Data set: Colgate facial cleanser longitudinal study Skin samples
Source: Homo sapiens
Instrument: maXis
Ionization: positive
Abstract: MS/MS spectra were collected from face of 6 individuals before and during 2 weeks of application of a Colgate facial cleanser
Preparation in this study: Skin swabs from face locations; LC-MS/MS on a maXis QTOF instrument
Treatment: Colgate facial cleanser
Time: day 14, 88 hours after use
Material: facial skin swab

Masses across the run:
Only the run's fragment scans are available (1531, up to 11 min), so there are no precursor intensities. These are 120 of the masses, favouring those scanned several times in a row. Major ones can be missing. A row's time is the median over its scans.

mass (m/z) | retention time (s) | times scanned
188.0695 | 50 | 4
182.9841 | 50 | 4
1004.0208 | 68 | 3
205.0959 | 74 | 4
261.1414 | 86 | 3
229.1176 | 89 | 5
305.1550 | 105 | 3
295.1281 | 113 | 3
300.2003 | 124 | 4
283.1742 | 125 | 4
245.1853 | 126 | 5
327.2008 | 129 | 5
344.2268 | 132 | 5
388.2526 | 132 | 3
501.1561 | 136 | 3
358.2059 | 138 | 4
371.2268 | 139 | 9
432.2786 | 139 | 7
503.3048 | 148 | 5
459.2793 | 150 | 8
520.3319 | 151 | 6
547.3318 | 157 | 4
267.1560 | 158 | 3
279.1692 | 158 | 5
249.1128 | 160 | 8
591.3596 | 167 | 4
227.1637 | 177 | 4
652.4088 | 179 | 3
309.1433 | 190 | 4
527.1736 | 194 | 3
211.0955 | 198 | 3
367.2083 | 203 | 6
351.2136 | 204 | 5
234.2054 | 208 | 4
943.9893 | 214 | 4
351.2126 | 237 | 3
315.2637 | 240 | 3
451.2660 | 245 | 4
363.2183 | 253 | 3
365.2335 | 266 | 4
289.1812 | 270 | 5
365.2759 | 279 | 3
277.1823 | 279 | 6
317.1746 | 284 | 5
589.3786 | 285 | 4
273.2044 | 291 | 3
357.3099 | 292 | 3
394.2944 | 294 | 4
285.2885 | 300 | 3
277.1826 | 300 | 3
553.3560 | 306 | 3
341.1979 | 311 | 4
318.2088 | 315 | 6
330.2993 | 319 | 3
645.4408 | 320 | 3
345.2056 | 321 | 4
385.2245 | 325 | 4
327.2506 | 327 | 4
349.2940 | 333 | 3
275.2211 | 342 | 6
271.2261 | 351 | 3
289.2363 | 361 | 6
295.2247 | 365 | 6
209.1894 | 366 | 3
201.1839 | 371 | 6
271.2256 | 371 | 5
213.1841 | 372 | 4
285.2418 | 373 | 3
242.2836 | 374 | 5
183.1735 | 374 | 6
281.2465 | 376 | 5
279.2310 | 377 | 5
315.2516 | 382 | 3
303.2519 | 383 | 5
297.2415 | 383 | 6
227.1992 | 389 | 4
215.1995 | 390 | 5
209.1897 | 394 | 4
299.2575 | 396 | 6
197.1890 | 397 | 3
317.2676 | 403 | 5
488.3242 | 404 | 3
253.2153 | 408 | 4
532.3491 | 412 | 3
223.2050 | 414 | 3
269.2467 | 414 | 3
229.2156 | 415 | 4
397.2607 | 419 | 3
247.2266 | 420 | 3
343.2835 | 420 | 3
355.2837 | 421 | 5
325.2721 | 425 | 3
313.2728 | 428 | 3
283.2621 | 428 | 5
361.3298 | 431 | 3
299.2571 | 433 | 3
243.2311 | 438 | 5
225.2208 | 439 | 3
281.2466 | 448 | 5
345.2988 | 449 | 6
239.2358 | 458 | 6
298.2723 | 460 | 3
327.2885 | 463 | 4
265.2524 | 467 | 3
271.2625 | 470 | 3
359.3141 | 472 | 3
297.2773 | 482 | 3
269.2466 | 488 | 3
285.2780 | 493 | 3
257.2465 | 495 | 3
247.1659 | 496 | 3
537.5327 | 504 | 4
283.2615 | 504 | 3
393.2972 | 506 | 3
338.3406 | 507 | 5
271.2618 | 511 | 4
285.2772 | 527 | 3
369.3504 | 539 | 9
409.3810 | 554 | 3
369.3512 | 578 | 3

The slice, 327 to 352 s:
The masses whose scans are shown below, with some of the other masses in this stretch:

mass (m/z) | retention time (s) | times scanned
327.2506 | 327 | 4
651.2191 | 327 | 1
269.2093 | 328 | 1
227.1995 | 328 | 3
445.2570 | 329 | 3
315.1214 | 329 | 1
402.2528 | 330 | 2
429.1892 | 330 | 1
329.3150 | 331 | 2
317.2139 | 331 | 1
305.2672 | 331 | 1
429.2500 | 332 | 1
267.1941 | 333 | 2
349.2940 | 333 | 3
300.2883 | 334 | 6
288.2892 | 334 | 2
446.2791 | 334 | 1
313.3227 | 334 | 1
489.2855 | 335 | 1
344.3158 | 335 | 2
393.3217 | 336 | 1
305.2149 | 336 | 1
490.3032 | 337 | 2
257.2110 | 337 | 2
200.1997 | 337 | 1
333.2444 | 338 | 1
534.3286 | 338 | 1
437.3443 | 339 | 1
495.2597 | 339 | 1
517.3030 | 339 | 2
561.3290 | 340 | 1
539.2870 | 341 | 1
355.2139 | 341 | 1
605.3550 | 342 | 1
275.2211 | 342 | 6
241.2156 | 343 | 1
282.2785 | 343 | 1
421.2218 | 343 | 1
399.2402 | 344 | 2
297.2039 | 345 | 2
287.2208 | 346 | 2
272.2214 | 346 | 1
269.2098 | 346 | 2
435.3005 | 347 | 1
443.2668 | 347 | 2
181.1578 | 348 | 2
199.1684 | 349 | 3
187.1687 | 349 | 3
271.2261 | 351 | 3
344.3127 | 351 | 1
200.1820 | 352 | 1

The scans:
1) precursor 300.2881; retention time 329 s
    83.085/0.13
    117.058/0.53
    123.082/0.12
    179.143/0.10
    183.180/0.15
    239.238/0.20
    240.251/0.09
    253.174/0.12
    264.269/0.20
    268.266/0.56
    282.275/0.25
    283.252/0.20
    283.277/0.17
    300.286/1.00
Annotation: Tentative composition C18H38NO2+.

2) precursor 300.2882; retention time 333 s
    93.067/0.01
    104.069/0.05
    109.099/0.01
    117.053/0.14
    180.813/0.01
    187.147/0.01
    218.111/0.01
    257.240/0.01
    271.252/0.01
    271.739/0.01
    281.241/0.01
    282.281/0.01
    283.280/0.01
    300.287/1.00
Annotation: Ion formula C18H38NO2+; adduct and structure open. This scan alone may not settle the call.

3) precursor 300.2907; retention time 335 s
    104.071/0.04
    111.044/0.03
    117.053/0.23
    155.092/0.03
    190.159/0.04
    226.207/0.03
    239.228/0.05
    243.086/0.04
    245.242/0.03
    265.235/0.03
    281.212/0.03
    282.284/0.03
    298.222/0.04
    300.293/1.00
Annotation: Fragments with one fitting formula: 104.071 C4H10NO2+. No formula scored well. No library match.

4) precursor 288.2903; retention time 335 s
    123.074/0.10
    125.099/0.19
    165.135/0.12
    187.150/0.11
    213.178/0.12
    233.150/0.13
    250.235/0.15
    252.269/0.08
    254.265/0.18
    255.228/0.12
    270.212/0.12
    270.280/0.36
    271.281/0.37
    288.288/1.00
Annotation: Ion formula C17H38NO2+; adduct and structure open. This scan alone may not settle the call. Some main peaks are unassigned, so the spectrum may be mixed.

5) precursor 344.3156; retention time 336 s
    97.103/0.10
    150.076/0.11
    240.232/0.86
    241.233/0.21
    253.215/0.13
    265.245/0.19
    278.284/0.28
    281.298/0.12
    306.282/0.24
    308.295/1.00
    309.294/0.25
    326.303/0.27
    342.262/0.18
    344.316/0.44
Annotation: Ion C20H42NO3+, likely [M+H]+ of C20H41NO3; structure open.
Annotated peaks: 344.316: precursor; 326.303: C20H40NO2+ (loss of H2O); 308.295: C20H38NO+ (loss of 2 H2O); 278.284: C19H36N+; 240.232: C15H30NO+ (loss of C5H12O2)

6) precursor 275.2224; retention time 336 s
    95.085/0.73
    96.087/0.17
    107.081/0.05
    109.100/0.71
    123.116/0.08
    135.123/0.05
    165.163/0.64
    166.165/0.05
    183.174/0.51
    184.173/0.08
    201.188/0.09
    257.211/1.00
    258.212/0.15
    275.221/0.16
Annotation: Likely the lipid MG 12:0 (C15H30O4, [M+H]+).
Annotated peaks: 275.221: precursor; 257.211: C15H29O3+ (loss of H2O); 183.174: C12H23O+ (loss of C3H8O3); 165.163: C12H21+; 123.116: C9H15+; 109.100: C8H13+; 95.085: C7H11+

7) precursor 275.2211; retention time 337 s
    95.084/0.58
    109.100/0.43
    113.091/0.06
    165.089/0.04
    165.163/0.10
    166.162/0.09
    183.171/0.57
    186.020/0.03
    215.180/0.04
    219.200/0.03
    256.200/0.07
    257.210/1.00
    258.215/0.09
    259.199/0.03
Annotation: Likely the lipid MG 12:0 (C15H30O4, [M+H]+). This scan alone may not settle the call.
Annotated peaks: 257.210: C15H29O3+ (loss of H2O); 165.163: C12H21+; 109.100: C8H13+

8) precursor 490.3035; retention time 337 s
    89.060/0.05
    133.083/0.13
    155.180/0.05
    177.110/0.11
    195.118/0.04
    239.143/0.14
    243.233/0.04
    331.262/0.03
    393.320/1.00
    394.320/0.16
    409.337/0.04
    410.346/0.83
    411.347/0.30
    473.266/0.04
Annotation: Ion C21H48NO9S+, likely [M+NH4]+ of C21H44O9S; structure open.

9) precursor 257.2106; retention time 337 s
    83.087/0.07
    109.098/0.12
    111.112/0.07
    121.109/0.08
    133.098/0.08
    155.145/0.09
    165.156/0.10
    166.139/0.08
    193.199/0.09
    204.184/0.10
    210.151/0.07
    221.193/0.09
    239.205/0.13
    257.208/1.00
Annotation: Tentative composition C15H29O3+.

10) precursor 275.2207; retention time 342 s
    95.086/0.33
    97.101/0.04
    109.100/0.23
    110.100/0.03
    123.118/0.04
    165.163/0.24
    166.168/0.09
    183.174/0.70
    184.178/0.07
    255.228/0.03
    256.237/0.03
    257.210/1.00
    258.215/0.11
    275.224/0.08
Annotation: Lipid MG 12:0 (C15H30O4, [M+H]+); chains and positions are not fixed.
Annotated peaks: 257.210: C15H29O3+ (loss of H2O); 183.174: C12H23O+ (loss of C3H8O3); 165.163: C12H21+; 109.100: C8H13+; 95.086: C7H11+

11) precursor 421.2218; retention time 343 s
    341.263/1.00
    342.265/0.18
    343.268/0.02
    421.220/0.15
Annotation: Likely 2-[2-(2-dodecoxyethoxy)ethoxy]ethyl hydrogen sulfate, CCCCCCCCCCCCOCCOCCOCCOS(=O)(=O)O or a close isomer (C18H38O7S, [M+Na]+).
Annotated peaks: 421.220: precursor; 341.263: C18H38NaO4+ (loss of SO3)

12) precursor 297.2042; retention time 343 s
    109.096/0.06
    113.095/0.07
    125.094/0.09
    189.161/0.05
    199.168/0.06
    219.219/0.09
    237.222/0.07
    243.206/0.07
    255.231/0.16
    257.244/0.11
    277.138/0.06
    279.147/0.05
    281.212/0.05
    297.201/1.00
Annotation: Appears at about the same time as scan 6, and together they fit one molecule, C15H30O4, as [M+H]+ there and [M+Na]+ here. So this ion is probably C15H30NaO4+.

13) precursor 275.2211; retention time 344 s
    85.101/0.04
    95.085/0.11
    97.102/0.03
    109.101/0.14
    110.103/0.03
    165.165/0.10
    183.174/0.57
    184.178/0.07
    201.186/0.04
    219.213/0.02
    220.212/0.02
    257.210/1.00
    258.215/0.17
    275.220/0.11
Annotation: Lipid MG 12:0 (C15H30O4, [M+H]+); chains and positions are not fixed.
Annotated peaks: 275.220: precursor; 257.210: C15H29O3+ (loss of H2O); 183.174: C12H23O+ (loss of C3H8O3); 109.101: C8H13+; 95.085: C7H11+; 85.101: C6H13+ (loss of C9H18O4)

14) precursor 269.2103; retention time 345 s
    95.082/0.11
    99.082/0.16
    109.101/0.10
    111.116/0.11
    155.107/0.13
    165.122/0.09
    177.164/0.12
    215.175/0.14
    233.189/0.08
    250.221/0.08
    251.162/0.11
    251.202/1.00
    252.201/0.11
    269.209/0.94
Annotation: Ion C16H29O3+, likely [M+H]+ of C16H28O3; structure open.

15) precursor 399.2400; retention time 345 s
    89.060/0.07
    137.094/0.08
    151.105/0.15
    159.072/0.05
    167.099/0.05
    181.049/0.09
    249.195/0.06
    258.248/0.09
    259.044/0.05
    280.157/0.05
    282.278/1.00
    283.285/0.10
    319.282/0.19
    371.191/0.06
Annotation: Appears at about the same time as scan 11, and the two masses fit one molecule, C18H38O7S, as [M+Na]+ there and [M+H]+ here. So this ion is probably C18H39O7S+.

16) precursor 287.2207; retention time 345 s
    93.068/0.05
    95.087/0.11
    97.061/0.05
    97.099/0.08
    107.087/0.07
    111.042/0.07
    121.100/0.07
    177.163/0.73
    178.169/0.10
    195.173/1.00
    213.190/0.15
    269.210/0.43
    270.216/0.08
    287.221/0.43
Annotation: Likely the lipid MG 13:1 (C16H30O4, [M+H]+).
Annotated peaks: 287.221: precursor; 269.210: C16H29O3+ (loss of H2O); 195.173: C13H23O+ (loss of C3H8O3); 177.163: C13H21+; 121.100: C9H13+; 111.042: C6H7O2+; 97.099: C7H13+ (loss of C9H18O4)

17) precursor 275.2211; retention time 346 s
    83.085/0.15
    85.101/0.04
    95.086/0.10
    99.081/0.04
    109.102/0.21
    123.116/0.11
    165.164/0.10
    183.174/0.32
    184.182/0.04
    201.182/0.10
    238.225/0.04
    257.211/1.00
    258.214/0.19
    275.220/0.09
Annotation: Likely the lipid MG 12:0 (C15H30O4, [M+H]+).
Annotated peaks: 275.220: precursor; 257.211: C15H29O3+ (loss of H2O); 201.182: C12H25O2+ (loss of C3H6O2); 183.174: C12H23O+ (loss of C3H8O3); 165.164: C12H21+; 123.116: C9H15+; 109.102: C8H13+; 99.081: C6H11O+ (loss of C9H20O3); 95.086: C7H11+; 83.085: C6H11+ (loss of C9H20O4)

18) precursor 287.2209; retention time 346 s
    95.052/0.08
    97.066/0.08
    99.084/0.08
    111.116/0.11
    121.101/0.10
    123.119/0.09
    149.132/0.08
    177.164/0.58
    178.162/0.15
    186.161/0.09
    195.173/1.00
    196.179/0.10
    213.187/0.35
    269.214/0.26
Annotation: Ion C16H31O4+, likely [M+H]+ of C16H30O4; structure open. Likely class: Fatty Acyls.
Annotated peaks: 195.173: C13H23O+ (loss of C3H8O3); 177.164: C13H21+; 149.132: C11H17+; 121.101: C9H13+; 111.116: C8H15+ (loss of C8H16O4)

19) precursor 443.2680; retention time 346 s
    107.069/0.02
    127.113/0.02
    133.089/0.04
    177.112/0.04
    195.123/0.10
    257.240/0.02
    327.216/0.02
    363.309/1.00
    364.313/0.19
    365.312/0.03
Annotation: Tentatively CCCCCCCCCCCCOCCOCCOCCOCCOS(=O)(=O)O or a related isomer (C20H42O8S, [M+H]+). This scan alone may not settle the call.
Annotated peaks: 363.309: C20H43O5+ (loss of SO3); 195.123: C8H19O5+

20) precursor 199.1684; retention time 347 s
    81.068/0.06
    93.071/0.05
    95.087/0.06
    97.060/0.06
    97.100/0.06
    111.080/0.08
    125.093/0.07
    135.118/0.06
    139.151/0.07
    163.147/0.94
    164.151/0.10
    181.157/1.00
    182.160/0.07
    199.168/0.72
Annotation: Likely gamma-Dodecalactone, CCCCCCCCC1CCC(=O)O1 or a close isomer (C12H22O2, [M+H]+). Likely class: Lactones.
Annotated peaks: 199.168: precursor; 181.157: C12H21O+ (loss of H2O); 163.147: C12H19+ (loss of 2 H2O); 111.080: C7H11O+ (loss of C5H12O); 97.100: C7H13+ (loss of C5H10O2); 93.071: C7H9+

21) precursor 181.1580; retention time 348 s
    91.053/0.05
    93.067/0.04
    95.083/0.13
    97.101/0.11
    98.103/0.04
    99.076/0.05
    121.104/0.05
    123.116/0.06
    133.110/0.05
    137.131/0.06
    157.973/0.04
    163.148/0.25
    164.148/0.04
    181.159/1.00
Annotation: Comes out with scan 20, and together they fit one molecule, C12H22O2, as [M+H]+ there and [M+H-H2O]+ here. The ion is then C12H21O+.
Annotated peaks: 181.159: precursor; 163.148: C12H19+ (loss of H2O); 137.131: C10H17+ (loss of C2H4O); 123.116: C9H15+ (loss of C3H6O); 97.101: C7H13+ (loss of C5H8O); 91.053: C7H7+
Chance of each structure for C12H24O3 [M+H-2H2O]+: 12-Hydroxy lauric acid, O=C(O)CCCCCCCCCCCO (0.19); not listed (0.81)

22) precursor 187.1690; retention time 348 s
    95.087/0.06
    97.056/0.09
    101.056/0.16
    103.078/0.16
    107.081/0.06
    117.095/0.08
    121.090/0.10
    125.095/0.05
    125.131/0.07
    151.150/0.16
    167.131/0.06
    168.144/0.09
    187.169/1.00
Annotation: Ion C11H23O2+, likely [M+H]+ of C11H22O2; structure open.

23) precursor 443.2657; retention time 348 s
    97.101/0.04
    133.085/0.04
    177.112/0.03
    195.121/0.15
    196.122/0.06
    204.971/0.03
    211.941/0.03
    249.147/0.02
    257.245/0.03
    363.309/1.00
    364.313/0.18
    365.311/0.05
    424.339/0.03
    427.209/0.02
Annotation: Likely CCCCCCCCCCCCOCCOCCOCCOCCOS(=O)(=O)O or a close isomer (C20H42O8S, [M+H]+). Likely class: Organic sulfuric acids and derivatives.
Annotated peaks: 363.309: C20H43O5+ (loss of SO3); 195.121: C8H19O5+

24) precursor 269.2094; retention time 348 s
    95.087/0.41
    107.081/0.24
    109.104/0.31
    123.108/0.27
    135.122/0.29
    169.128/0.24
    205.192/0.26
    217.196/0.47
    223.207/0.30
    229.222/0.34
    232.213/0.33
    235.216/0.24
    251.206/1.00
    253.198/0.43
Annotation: Ion formula C16H29O3+; adduct and structure open. This scan alone may not settle the call. Some main peaks are unassigned, so the spectrum may be mixed.

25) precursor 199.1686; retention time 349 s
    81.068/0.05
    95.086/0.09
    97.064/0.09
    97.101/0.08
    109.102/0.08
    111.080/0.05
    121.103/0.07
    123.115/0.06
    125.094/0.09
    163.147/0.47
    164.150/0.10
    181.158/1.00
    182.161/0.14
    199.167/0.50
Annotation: Ion formula C12H23O2+; adduct and structure open. Likely class: Lactones.
Annotated peaks: 199.167: precursor; 181.158: C12H21O+ (loss of H2O); 163.147: C12H19+ (loss of 2 H2O); 125.094: C8H13O+ (loss of C4H10O); 123.115: C9H15+ (loss of C3H8O2); 111.080: C7H11O+ (loss of C5H12O); 97.101: C7H13+ (loss of C5H10O2); 97.064: C6H9O+ (loss of C6H14O); 95.086: C7H11+ (loss of C5H12O2)

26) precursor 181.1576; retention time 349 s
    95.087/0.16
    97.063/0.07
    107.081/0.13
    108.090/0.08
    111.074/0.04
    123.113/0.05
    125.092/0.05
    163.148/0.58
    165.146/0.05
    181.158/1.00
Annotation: Elutes with scan 20, and the two masses fit one molecule, C12H22O2, as [M+H]+ there and [M+H-H2O]+ here. The ion is then C12H21O+.
Annotated peaks: 181.158: precursor; 163.148: C12H19+ (loss of H2O); 97.063: C6H9O+ (loss of C6H12)

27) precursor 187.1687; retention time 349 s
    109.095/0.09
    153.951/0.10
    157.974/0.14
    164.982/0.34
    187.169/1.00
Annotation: Tentative composition C11H23O2+.

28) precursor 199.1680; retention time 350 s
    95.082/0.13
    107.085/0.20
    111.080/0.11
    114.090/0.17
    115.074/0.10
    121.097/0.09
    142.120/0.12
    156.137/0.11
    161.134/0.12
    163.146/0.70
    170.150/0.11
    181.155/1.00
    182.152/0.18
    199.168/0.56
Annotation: Ion formula C12H23O2+; adduct and structure open.

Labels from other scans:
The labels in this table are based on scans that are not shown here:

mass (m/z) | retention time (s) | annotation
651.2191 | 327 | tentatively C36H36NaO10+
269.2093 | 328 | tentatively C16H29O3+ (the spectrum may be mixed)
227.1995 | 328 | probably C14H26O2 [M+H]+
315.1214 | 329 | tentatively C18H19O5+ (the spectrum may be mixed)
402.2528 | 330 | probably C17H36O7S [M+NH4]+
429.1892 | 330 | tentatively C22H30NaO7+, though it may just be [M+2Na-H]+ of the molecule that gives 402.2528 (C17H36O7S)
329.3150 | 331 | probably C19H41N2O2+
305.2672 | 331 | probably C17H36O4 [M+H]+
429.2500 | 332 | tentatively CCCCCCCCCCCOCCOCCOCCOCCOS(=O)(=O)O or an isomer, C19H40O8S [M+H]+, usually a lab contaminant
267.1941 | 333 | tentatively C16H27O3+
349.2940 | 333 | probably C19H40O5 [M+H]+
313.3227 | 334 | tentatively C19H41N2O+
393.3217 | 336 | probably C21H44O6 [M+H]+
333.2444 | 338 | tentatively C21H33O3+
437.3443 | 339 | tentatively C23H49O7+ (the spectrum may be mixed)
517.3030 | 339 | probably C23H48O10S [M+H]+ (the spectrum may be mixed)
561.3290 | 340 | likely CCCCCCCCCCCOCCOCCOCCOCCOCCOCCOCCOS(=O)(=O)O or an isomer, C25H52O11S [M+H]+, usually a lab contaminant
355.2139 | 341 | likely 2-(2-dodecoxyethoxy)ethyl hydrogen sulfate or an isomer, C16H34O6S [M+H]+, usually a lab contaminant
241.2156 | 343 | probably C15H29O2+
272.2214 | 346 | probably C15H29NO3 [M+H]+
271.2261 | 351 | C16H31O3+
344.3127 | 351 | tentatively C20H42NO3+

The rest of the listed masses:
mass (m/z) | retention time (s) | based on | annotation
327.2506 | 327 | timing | probably [M+Na]+ of the molecule that gives 305.2672 (C17H36O4)
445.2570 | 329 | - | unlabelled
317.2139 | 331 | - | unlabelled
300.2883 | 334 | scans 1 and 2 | tentatively C18H38NO2+
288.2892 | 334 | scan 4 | probably C17H38NO2+ (the spectrum may be mixed)
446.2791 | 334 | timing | probably [M+NH4]+ of the molecule that gives 429.2500 (tentatively CCCCCCCCCCCOCCOCCOCCOCCOS(=O)(=O)O or an isomer), usually a lab contaminant
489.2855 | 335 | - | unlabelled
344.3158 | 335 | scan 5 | probably C20H41NO3 [M+H]+
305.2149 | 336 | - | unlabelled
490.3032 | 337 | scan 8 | probably C21H44O9S [M+NH4]+
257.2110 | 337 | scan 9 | tentatively C15H29O3+
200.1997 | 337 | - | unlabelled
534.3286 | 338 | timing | probably [M+NH4]+ of the molecule that gives 517.3030 (C23H48O10S)
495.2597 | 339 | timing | probably [M+Na]+ of the molecule that gives 490.3032 (C21H44O9S)
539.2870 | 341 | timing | probably [M+Na]+ of the molecule that gives 517.3030 (C23H48O10S)
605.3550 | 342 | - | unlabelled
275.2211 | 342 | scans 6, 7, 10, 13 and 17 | likely MG 12:0, C15H30O4 [M+H]+
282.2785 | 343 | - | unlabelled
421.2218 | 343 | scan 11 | likely 2-[2-(2-dodecoxyethoxy)ethoxy]ethyl hydrogen sulfate or an isomer, C18H38O7S [M+Na]+, usually a lab contaminant
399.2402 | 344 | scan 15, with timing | probably [M+H]+ of the molecule that gives 421.2218 (C18H38O7S), usually a lab contaminant
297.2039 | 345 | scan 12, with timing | probably [M+Na]+ of the molecule that gives 275.2211 (likely MG 12:0)
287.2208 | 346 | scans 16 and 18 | likely MG 13:1, C16H30O4 [M+H]+
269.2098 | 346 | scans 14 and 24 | probably C16H28O3 [M+H]+
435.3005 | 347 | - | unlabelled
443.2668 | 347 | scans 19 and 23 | likely CCCCCCCCCCCCOCCOCCOCCOCCOS(=O)(=O)O or an isomer, C20H42O8S [M+H]+, usually a lab contaminant
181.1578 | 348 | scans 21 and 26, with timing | probably [M+H-H2O]+ of the molecule that gives 199.1684 (likely gamma-Dodecalactone or an isomer)
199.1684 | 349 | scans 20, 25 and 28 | likely gamma-Dodecalactone or an isomer, C12H22O2 [M+H]+
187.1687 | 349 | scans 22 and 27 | probably C11H22O2 [M+H]+
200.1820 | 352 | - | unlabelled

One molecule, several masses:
- At 331 s, 2 masses probably come from one molecule, C17H36O4: 305.2672 [M+H]+ and 327.2506 [M+Na]+.
- At 332 s, 2 masses probably come from one molecule, tentatively CCCCCCCCCCCOCCOCCOCCOCCOS(=O)(=O)O or an isomer (C19H40O8S), usually a lab contaminant: 429.2500 [M+H]+ and 446.2791 [M+NH4]+.
- At 337 s, 2 masses probably come from one molecule, C21H44O9S: 490.3032 [M+NH4]+ and 495.2597 [M+Na]+.
- At 339 s, 3 masses probably come from one molecule, C23H48O10S: 517.3030 [M+H]+, 539.2870 [M+Na]+ and 534.3286 [M+NH4]+.
- At 342 s, 2 masses probably come from one molecule, likely MG 12:0 (C15H30O4): 275.2211 [M+H]+ and 297.2039 [M+Na]+.
- At 343 s, 2 masses probably come from one molecule, likely 2-[2-(2-dodecoxyethoxy)ethoxy]ethyl hydrogen sulfate or an isomer (C18H38O7S), usually a lab contaminant: 421.2218 [M+Na]+ and 399.2402 [M+H]+.
- At 349 s, 2 masses probably come from one molecule, likely gamma-Dodecalactone or an isomer (C12H22O2): 199.1684 [M+H]+ and 181.1578 [M+H-H2O]+.